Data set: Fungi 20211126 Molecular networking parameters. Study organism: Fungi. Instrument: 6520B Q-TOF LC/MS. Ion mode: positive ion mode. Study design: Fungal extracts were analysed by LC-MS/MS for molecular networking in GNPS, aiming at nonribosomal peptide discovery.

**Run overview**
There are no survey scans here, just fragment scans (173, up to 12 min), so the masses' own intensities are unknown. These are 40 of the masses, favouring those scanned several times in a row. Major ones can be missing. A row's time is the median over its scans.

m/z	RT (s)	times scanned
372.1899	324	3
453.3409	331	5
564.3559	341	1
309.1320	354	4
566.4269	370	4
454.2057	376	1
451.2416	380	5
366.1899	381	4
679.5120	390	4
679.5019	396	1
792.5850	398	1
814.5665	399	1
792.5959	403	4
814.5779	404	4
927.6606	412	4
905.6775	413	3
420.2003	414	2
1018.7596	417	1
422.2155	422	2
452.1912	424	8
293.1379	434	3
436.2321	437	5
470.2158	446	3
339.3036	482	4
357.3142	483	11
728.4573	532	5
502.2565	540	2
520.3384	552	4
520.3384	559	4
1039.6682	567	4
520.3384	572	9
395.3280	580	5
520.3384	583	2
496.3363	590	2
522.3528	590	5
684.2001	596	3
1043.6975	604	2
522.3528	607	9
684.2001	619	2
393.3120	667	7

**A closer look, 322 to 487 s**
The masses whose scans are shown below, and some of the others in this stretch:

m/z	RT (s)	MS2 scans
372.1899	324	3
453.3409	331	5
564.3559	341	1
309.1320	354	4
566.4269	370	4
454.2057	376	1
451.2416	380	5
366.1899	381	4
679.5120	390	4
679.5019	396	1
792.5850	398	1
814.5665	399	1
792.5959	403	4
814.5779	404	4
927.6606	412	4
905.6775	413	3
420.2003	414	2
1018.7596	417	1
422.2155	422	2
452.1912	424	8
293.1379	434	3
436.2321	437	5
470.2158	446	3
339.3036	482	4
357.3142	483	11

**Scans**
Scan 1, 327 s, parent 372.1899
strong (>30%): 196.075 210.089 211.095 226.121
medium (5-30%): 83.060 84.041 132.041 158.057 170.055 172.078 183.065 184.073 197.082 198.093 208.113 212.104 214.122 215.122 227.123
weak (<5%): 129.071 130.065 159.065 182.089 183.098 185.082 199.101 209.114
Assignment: Tentatively Solitumine B, C=CC(C)(C)c1[nH]c2ccccc2c(=O)c1CNC(=O)CCC(N)C(=O)O (C20H25N3O4, [M+H]+).
Assigned peaks:
- m/z 226.121 C15H16NO+
- m/z 214.122 C14H16NO+
- m/z 212.104 C9H14N3O3+
- m/z 211.095 C11H15O4+
- m/z 208.113 C15H14N+
- m/z 197.082 C10H13O4+
- m/z 196.075 C13H10NO+
- m/z 183.065 C9H11O4+
- m/z 170.055 C6H8N3O3+
- m/z 159.065 C7H11O4+
- m/z 83.060 C4H7N2+
Possible structures for C20H25N3O4 [M+H]+ (probability):
- 0.57 Solitumine B, C=CC(C)(C)c1[nH]c2ccccc2c(=O)c1CNC(=O)CCC(N)C(=O)O
- 0.43 something else

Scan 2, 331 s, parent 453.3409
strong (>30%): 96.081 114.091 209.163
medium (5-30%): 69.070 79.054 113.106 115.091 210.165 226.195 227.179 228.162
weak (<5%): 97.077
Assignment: The ion is C24H45N4O4+. Likely class: Lactams.
Assigned peaks:
- m/z 227.179 C17H23+
- m/z 114.091 C6H12NO+
- m/z 113.106 C6H13N2+
- m/z 97.077 C5H9N2+
- m/z 96.081 C6H10N+
- m/z 79.054 C6H7+
- m/z 69.070 C5H9+

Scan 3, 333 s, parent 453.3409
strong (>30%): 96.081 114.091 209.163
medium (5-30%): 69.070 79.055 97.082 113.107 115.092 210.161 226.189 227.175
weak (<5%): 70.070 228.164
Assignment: The ion is C24H45N4O4+.
Assigned peaks:
- m/z 227.175 C12H23N2O2+
- m/z 226.189 C12H24N3O+
- m/z 210.161 C11H20N3O+
- m/z 114.091 C6H12NO+
- m/z 113.107 C6H13N2+
- m/z 96.081 C6H10N+
- m/z 79.055 C6H7+
- m/z 69.070 C5H9+

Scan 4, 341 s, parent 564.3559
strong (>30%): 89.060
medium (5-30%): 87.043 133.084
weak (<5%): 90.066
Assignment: Tentatively dodecaethylene glycol, OCCOCCOCCOCCOCCOCCOCCOCCOCCOCCOCCOCCO (C24H50O13, [M+NH4]+). Likely class: Organooxygen compounds.
Assigned peaks:
- m/z 133.084 C6H13O3+
- m/z 89.060 C4H9O2+
- m/z 87.043 C4H7O2+
Possible structures for C24H50O13 [M+NH4]+ (probability):
- 0.57 dodecaethylene glycol, OCCOCCOCCOCCOCCOCCOCCOCCOCCOCCOCCOCCO
- 0.43 something else

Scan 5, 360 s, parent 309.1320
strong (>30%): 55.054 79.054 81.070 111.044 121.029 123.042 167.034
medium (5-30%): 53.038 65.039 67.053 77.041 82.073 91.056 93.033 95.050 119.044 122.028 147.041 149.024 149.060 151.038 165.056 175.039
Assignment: [M+H]+ of C16H20O6; a weak lead is 11-Hydroxycurvularin, CC1CCCC(O)CC(=O)c2c(O)cc(O)cc2CC(=O)O1 or something close to it.
Assigned peaks:
- m/z 175.039 C10H7O3+
- m/z 167.034 C8H7O4+
- m/z 151.038 C8H7O3+
- m/z 149.060 C9H9O2+
- m/z 149.024 C8H5O3+
- m/z 121.029 C7H5O2+
- m/z 111.044 C6H7O2+
- m/z 95.050 C6H7O+
- m/z 93.033 C6H5O+
- m/z 81.070 C6H9+
- m/z 79.054 C6H7+
- m/z 67.053 C5H7+
- m/z 65.039 C5H5+
- m/z 55.054 C4H7+
- m/z 53.038 C4H5+
Possible structures for C16H20O6 [M+H]+ (probability):
- 0.27 11-Hydroxycurvularin, CC1CCCC(O)CC(=O)c2c(O)cc(O)cc2CC(=O)O1
- 0.05 CC1CCCC(O)CC(=O)Cc2cc(O)cc(O)c2C(=O)O1
- 0.04 Curvulone C, CC1CCCC(CC(=O)c2c(O)cc(O)cc2CC(=O)O)O1
- 0.64 something else

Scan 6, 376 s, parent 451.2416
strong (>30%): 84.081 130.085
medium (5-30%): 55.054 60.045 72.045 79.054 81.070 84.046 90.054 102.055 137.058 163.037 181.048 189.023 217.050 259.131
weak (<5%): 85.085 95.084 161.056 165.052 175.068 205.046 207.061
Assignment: Low-mass fragments fit 102.055 C4H8NO2+, 90.054 C3H8NO2+, 84.081 C5H10N+, 81.070 C6H9+, 79.054 C6H7+, 72.045 C3H6NO+, 60.045 C2H6NO+, 55.054 C4H7+. Possible markers: 84.081 (lysine or pipecolate immonium). Formula: undetermined. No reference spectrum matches.

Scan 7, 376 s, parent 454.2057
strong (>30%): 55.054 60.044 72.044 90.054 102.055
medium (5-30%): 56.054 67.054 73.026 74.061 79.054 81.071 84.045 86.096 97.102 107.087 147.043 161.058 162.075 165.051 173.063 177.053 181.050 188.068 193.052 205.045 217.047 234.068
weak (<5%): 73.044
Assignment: Low-mass fragments fit 102.055 C4H8NO2+, 97.102 C7H13+, 90.054 C3H8NO2+, 86.096 C5H12N+, 84.045 C4H6NO+, 81.071 C6H9+, 79.054 C6H7+, 74.061 C3H8NO+, 72.044 C3H6NO+, 67.054 C5H7+, 60.044 C2H6NO+, 55.054 C4H7+. Possible markers: 84.045 (glutamate or glutamine fragment). Formula: undetermined. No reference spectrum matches.

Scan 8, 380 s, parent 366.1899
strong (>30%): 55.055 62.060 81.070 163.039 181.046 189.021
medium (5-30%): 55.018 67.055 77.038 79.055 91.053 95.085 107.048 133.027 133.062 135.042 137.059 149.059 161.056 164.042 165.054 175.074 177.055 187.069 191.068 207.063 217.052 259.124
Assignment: C19H28NO6+; most likely C19H27NO6 as [M+H]+. No structure assigned.
Assigned peaks:
- m/z 207.063 C11H11O4+
- m/z 177.055 C10H9O3+
- m/z 175.074 C11H11O2+
- m/z 165.054 C9H9O3+
- m/z 163.039 C9H7O3+
- m/z 149.059 C9H9O2+
- m/z 137.059 C8H9O2+
- m/z 107.048 C7H7O+
- m/z 95.085 C7H11+
- m/z 91.053 C7H7+
- m/z 81.070 C6H9+
- m/z 79.055 C6H7+
- m/z 77.038 C6H5+
- m/z 67.055 C5H7+
- m/z 62.060 C2H8NO+
- m/z 55.055 C4H7+
- m/z 55.018 C3H3O+

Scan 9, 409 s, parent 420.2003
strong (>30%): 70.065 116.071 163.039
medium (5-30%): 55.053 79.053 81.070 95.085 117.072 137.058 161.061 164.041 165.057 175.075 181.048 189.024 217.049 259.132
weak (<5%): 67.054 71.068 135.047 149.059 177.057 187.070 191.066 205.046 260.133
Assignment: C22H30NO7+; most likely C22H29NO7 as [M+H]+. No structure assigned.
Assigned peaks:
- m/z 259.132 C16H19O3+
- m/z 217.049 C12H9O4+
- m/z 181.048 C9H9O4+
- m/z 175.075 C11H11O2+
- m/z 163.039 C9H7O3+
- m/z 161.061 C10H9O2+
- m/z 149.059 C9H9O2+
- m/z 137.058 C8H9O2+
- m/z 116.071 C5H10NO2+
- m/z 95.085 C7H11+
- m/z 81.070 C6H9+
- m/z 79.053 C6H7+
- m/z 70.065 C4H8N+
- m/z 67.054 C5H7+
- m/z 55.053 C4H7+

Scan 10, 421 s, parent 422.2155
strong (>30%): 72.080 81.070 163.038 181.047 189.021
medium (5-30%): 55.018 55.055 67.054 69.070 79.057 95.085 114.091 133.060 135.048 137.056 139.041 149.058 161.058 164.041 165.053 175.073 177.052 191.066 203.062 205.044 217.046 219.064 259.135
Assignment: Low-mass fragments fit 81.070 C6H9+, 72.080 C4H10N+, 69.070 C5H9+, 67.054 C5H7+, 55.055 C4H7+, 55.018 C3H3O+. Formula: undetermined. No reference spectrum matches.

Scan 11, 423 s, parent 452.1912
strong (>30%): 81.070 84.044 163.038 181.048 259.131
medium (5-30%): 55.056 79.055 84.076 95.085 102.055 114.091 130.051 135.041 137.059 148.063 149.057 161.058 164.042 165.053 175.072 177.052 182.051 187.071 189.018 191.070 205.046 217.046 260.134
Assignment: Low-mass fragments fit 102.055 C4H8NO2+, 84.044 C4H6NO+, 81.070 C6H9+, 79.055 C6H7+. Possible markers: 84.044 (glutamate or glutamine fragment). Formula: undetermined. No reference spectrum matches.

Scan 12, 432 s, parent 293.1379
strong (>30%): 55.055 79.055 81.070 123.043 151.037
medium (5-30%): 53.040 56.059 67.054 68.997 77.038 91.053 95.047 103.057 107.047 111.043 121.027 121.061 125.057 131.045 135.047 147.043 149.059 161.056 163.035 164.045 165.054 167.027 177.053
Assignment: [M+H]+ of C16H20O5; a weak lead is curvularin, CC1CCCCCC(=O)c2c(O)cc(O)cc2CC(=O)O1 or something close to it.
Assigned peaks:
- m/z 165.054 C9H9O3+
- m/z 149.059 C9H9O2+
- m/z 147.043 C9H7O2+
- m/z 123.043 C7H7O2+
- m/z 111.043 C6H7O2+
- m/z 91.053 C7H7+
- m/z 81.070 C6H9+
- m/z 79.055 C6H7+
- m/z 77.038 C6H5+
- m/z 68.997 C3HO2+
- m/z 67.054 C5H7+
- m/z 55.055 C4H7+
Possible structures for C16H20O5 [M+H]+ (probability):
- 0.41 curvularin, CC1CCCCCC(=O)c2c(O)cc(O)cc2CC(=O)O1
- 0.59 something else

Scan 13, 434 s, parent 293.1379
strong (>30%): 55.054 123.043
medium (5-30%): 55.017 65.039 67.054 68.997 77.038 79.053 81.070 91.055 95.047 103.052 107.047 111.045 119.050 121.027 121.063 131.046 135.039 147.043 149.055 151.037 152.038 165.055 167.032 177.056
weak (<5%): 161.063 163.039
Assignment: Tentative: curvularin (C16H20O5, [M+H]+), CC1CCCCCC(=O)c2c(O)cc(O)cc2CC(=O)O1, or a close isomer.
Assigned peaks:
- m/z 165.055 C9H9O3+
- m/z 163.039 C9H7O3+
- m/z 147.043 C9H7O2+
- m/z 123.043 C7H7O2+
- m/z 119.050 C8H7O+
- m/z 111.045 C6H7O2+
- m/z 91.055 C7H7+
- m/z 81.070 C6H9+
- m/z 79.053 C6H7+
- m/z 68.997 C3HO2+
- m/z 67.054 C5H7+
- m/z 55.054 C4H7+
- m/z 55.017 C3H3O+

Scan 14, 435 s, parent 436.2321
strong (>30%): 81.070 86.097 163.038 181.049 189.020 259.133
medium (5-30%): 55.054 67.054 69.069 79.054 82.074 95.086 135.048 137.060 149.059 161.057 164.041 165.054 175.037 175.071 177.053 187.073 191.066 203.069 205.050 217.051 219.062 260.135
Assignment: C23H34NO7+; most likely C23H33NO7 as [M+H]+. No structure assigned.
Assigned peaks:
- m/z 259.133 C16H19O3+
- m/z 217.051 C12H9O4+
- m/z 205.050 C11H9O4+
- m/z 203.069 C12H11O3+
- m/z 181.049 C9H9O4+
- m/z 177.053 C10H9O3+
- m/z 165.054 C9H9O3+
- m/z 163.038 C9H7O3+
- m/z 149.059 C9H9O2+
- m/z 137.060 C8H9O2+
- m/z 95.086 C7H11+
- m/z 86.097 C5H12N+
- m/z 81.070 C6H9+
- m/z 79.054 C6H7+
- m/z 69.069 C5H9+
- m/z 67.054 C5H7+
- m/z 55.054 C4H7+

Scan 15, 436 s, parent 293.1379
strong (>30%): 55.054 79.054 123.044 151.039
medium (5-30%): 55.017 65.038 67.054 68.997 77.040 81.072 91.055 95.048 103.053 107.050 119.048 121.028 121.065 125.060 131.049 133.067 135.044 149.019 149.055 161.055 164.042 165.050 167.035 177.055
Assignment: Level 3: C16H20O5 | [M+H]+ | curvularin or isomer | CC1CCCCCC(=O)c2c(O)cc(O)cc2CC(=O)O1.
Assigned peaks:
- m/z 177.055 C10H9O3+
- m/z 151.039 C8H7O3+
- m/z 135.044 C8H7O2+
- m/z 125.060 C7H9O2+
- m/z 123.044 C7H7O2+
- m/z 121.065 C8H9O+
- m/z 121.028 C7H5O2+
- m/z 119.048 C8H7O+
- m/z 107.050 C7H7O+
- m/z 95.048 C6H7O+
- m/z 79.054 C6H7+
- m/z 68.997 C3HO2+
- m/z 67.054 C5H7+
- m/z 55.054 C4H7+
- m/z 55.017 C3H3O+

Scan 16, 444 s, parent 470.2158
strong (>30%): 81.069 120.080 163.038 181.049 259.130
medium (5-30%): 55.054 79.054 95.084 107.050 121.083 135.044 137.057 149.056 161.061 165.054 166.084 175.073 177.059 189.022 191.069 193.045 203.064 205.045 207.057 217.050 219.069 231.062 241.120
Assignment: C26H32NO7+; most likely C26H31NO7 as [M+H]+. No structure assigned. Likely class: Carboxylic acids and derivatives.
Assigned peaks:
- m/z 217.050 C12H9O4+
- m/z 191.069 C11H11O3+
- m/z 181.049 C9H9O4+
- m/z 165.054 C9H9O3+
- m/z 163.038 C9H7O3+
- m/z 135.044 C8H7O2+
- m/z 120.080 C8H10N+
- m/z 81.069 C6H9+
- m/z 79.054 C6H7+
- m/z 55.054 C4H7+

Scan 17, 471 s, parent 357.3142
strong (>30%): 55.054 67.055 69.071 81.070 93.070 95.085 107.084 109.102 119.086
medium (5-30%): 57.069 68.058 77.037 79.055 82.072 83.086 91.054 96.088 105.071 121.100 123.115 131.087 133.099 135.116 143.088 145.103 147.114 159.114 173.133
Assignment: The ion is C25H41O+.
Assigned peaks:
- m/z 173.133 C13H17+
- m/z 135.116 C10H15+
- m/z 131.087 C10H11+
- m/z 121.100 C9H13+
- m/z 119.086 C9H11+
- m/z 109.102 C8H13+
- m/z 107.084 C8H11+
- m/z 95.085 C7H11+
- m/z 93.070 C7H9+
- m/z 91.054 C7H7+
- m/z 83.086 C6H11+
- m/z 81.070 C6H9+
- m/z 79.055 C6H7+
- m/z 69.071 C5H9+
- m/z 67.055 C5H7+
- m/z 57.069 C4H9+
- m/z 55.054 C4H7+

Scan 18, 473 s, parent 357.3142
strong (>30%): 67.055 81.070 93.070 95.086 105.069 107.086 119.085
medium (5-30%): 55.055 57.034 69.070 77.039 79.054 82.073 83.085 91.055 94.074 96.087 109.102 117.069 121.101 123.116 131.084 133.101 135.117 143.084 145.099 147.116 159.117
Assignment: The ion is C25H41O+.
Assigned peaks:
- m/z 159.117 C12H15+
- m/z 147.116 C11H15+
- m/z 135.117 C10H15+
- m/z 133.101 C10H13+
- m/z 131.084 C10H11+
- m/z 123.116 C9H15+
- m/z 121.101 C9H13+
- m/z 119.085 C9H11+
- m/z 117.069 C9H9+
- m/z 109.102 C8H13+
- m/z 107.086 C8H11+
- m/z 105.069 C8H9+
- m/z 95.086 C7H11+
- m/z 93.070 C7H9+
- m/z 91.055 C7H7+
- m/z 83.085 C6H11+
- m/z 81.070 C6H9+
- m/z 79.054 C6H7+
- m/z 77.039 C6H5+
- m/z 69.070 C5H9+
- m/z 67.055 C5H7+
- m/z 57.034 C3H5O+
- m/z 55.055 C4H7+

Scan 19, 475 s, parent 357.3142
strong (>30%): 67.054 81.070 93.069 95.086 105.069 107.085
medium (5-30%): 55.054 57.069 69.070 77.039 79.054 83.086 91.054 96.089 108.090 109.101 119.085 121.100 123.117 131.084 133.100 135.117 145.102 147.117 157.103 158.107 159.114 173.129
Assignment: The ion is C25H41O+.
Assigned peaks:
- m/z 147.117 C11H15+
- m/z 145.102 C11H13+
- m/z 135.117 C10H15+
- m/z 133.100 C10H13+
- m/z 131.084 C10H11+
- m/z 123.117 C9H15+
- m/z 119.085 C9H11+
- m/z 109.101 C8H13+
- m/z 107.085 C8H11+
- m/z 105.069 C8H9+
- m/z 95.086 C7H11+
- m/z 93.069 C7H9+
- m/z 91.054 C7H7+
- m/z 83.086 C6H11+
- m/z 81.070 C6H9+
- m/z 79.054 C6H7+
- m/z 77.039 C6H5+
- m/z 69.070 C5H9+
- m/z 67.054 C5H7+
- m/z 57.069 C4H9+
- m/z 55.054 C4H7+

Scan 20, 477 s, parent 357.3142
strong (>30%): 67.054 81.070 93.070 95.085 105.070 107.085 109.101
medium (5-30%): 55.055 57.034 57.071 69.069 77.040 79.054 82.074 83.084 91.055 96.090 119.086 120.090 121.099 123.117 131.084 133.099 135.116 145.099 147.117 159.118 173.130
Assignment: The ion is C25H41O+.
Assigned peaks:
- m/z 159.118 C12H15+
- m/z 147.117 C11H15+
- m/z 135.116 C10H15+
- m/z 123.117 C9H15+
- m/z 119.086 C9H11+
- m/z 109.101 C8H13+
- m/z 107.085 C8H11+
- m/z 105.070 C8H9+
- m/z 95.085 C7H11+
- m/z 93.070 C7H9+
- m/z 91.055 C7H7+
- m/z 81.070 C6H9+
- m/z 79.054 C6H7+
- m/z 69.069 C5H9+
- m/z 67.054 C5H7+
- m/z 57.034 C3H5O+
- m/z 55.055 C4H7+

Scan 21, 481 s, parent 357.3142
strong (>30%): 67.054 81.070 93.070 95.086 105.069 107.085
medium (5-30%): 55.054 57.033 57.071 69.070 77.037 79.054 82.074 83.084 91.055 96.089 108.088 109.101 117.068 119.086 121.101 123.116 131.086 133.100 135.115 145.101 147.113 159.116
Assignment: The ion is C25H41O+.
Assigned peaks:
- m/z 159.116 C12H15+
- m/z 145.101 C11H13+
- m/z 133.100 C10H13+
- m/z 131.086 C10H11+
- m/z 123.116 C9H15+
- m/z 121.101 C9H13+
- m/z 119.086 C9H11+
- m/z 109.101 C8H13+
- m/z 107.085 C8H11+
- m/z 105.069 C8H9+
- m/z 95.086 C7H11+
- m/z 93.070 C7H9+
- m/z 91.055 C7H7+
- m/z 83.084 C6H11+
- m/z 81.070 C6H9+
- m/z 79.054 C6H7+
- m/z 69.070 C5H9+
- m/z 67.054 C5H7+
- m/z 57.071 C4H9+
- m/z 57.033 C3H5O+
- m/z 55.054 C4H7+

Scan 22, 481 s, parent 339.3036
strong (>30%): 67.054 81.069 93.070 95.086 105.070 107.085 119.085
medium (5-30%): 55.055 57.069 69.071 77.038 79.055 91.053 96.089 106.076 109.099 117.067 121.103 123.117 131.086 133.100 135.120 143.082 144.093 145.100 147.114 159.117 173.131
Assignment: Best ion formula, uncertain: C25H39+.
Assigned peaks:
- m/z 173.131 C13H17+
- m/z 159.117 C12H15+
- m/z 145.100 C11H13+
- m/z 133.100 C10H13+
- m/z 131.086 C10H11+
- m/z 123.117 C9H15+
- m/z 119.085 C9H11+
- m/z 107.085 C8H11+
- m/z 105.070 C8H9+
- m/z 95.086 C7H11+
- m/z 93.070 C7H9+
- m/z 91.053 C7H7+
- m/z 81.069 C6H9+
- m/z 79.055 C6H7+
- m/z 77.038 C6H5+
- m/z 69.071 C5H9+
- m/z 67.054 C5H7+
- m/z 57.069 C4H9+
- m/z 55.055 C4H7+

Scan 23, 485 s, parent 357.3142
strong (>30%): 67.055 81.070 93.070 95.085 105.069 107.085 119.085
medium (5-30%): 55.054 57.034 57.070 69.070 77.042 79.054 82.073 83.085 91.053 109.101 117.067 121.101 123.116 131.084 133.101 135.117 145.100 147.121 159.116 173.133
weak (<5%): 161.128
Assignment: The ion is C25H41O+.
Assigned peaks:
- m/z 173.133 C13H17+
- m/z 159.116 C12H15+
- m/z 145.100 C11H13+
- m/z 135.117 C10H15+
- m/z 133.101 C10H13+
- m/z 131.084 C10H11+
- m/z 123.116 C9H15+
- m/z 121.101 C9H13+
- m/z 119.085 C9H11+
- m/z 109.101 C8H13+
- m/z 107.085 C8H11+
- m/z 105.069 C8H9+
- m/z 95.085 C7H11+
- m/z 93.070 C7H9+
- m/z 91.053 C7H7+
- m/z 83.085 C6H11+
- m/z 81.070 C6H9+
- m/z 79.054 C6H7+
- m/z 69.070 C5H9+
- m/z 67.055 C5H7+
- m/z 57.070 C4H9+
- m/z 57.034 C3H5O+
- m/z 55.054 C4H7+

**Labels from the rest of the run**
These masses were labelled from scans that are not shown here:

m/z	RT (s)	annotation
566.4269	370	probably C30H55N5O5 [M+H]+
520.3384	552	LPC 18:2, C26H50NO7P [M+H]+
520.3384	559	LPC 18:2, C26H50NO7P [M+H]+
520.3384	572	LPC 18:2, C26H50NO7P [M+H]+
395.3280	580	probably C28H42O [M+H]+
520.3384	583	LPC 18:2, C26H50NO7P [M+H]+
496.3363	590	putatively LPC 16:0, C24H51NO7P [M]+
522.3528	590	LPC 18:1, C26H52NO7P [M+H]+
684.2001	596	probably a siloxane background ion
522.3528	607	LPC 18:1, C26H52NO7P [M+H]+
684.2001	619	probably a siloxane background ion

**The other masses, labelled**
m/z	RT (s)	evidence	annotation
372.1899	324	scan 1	tentatively Solitumine B, C20H25N3O4 [M+H]+
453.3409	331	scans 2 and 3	C24H45N4O4+
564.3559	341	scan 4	tentatively dodecaethylene glycol, C24H50O13 [M+NH4]+, usually a lab contaminant
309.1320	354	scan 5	tentatively 11-Hydroxycurvularin or an isomer, C16H20O6 [M+H]+
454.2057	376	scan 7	unknown
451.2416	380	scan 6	unknown
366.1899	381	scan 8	probably C19H27NO6 [M+H]+
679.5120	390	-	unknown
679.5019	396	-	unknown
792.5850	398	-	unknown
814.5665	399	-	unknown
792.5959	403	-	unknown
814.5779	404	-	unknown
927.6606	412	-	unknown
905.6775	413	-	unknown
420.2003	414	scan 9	probably C22H29NO7 [M+H]+
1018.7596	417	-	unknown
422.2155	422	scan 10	unknown
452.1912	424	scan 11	unknown
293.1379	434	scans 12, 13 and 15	tentatively curvularin or an isomer, C16H20O5 [M+H]+
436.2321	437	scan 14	probably C23H33NO7 [M+H]+
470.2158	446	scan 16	probably C26H31NO7 [M+H]+
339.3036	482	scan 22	tentatively C25H39+
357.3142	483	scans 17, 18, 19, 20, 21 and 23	C25H41O+
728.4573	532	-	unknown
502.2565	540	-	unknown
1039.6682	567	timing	probably [2M+H]+ of the molecule that gives 520.3384 (LPC 18:2)
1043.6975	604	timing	probably [2M+H]+ of the molecule that gives 522.3528 (LPC 18:1)
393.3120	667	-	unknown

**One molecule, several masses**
- At 572 s, 2 masses probably come from one molecule, LPC 18:2 (C26H50NO7P): 520.3384 [M+H]+ and 1039.6682 [2M+H]+.
- At 607 s, 2 masses probably come from one molecule, LPC 18:1 (C26H52NO7P): 522.3528 [M+H]+ and 1043.6975 [2M+H]+.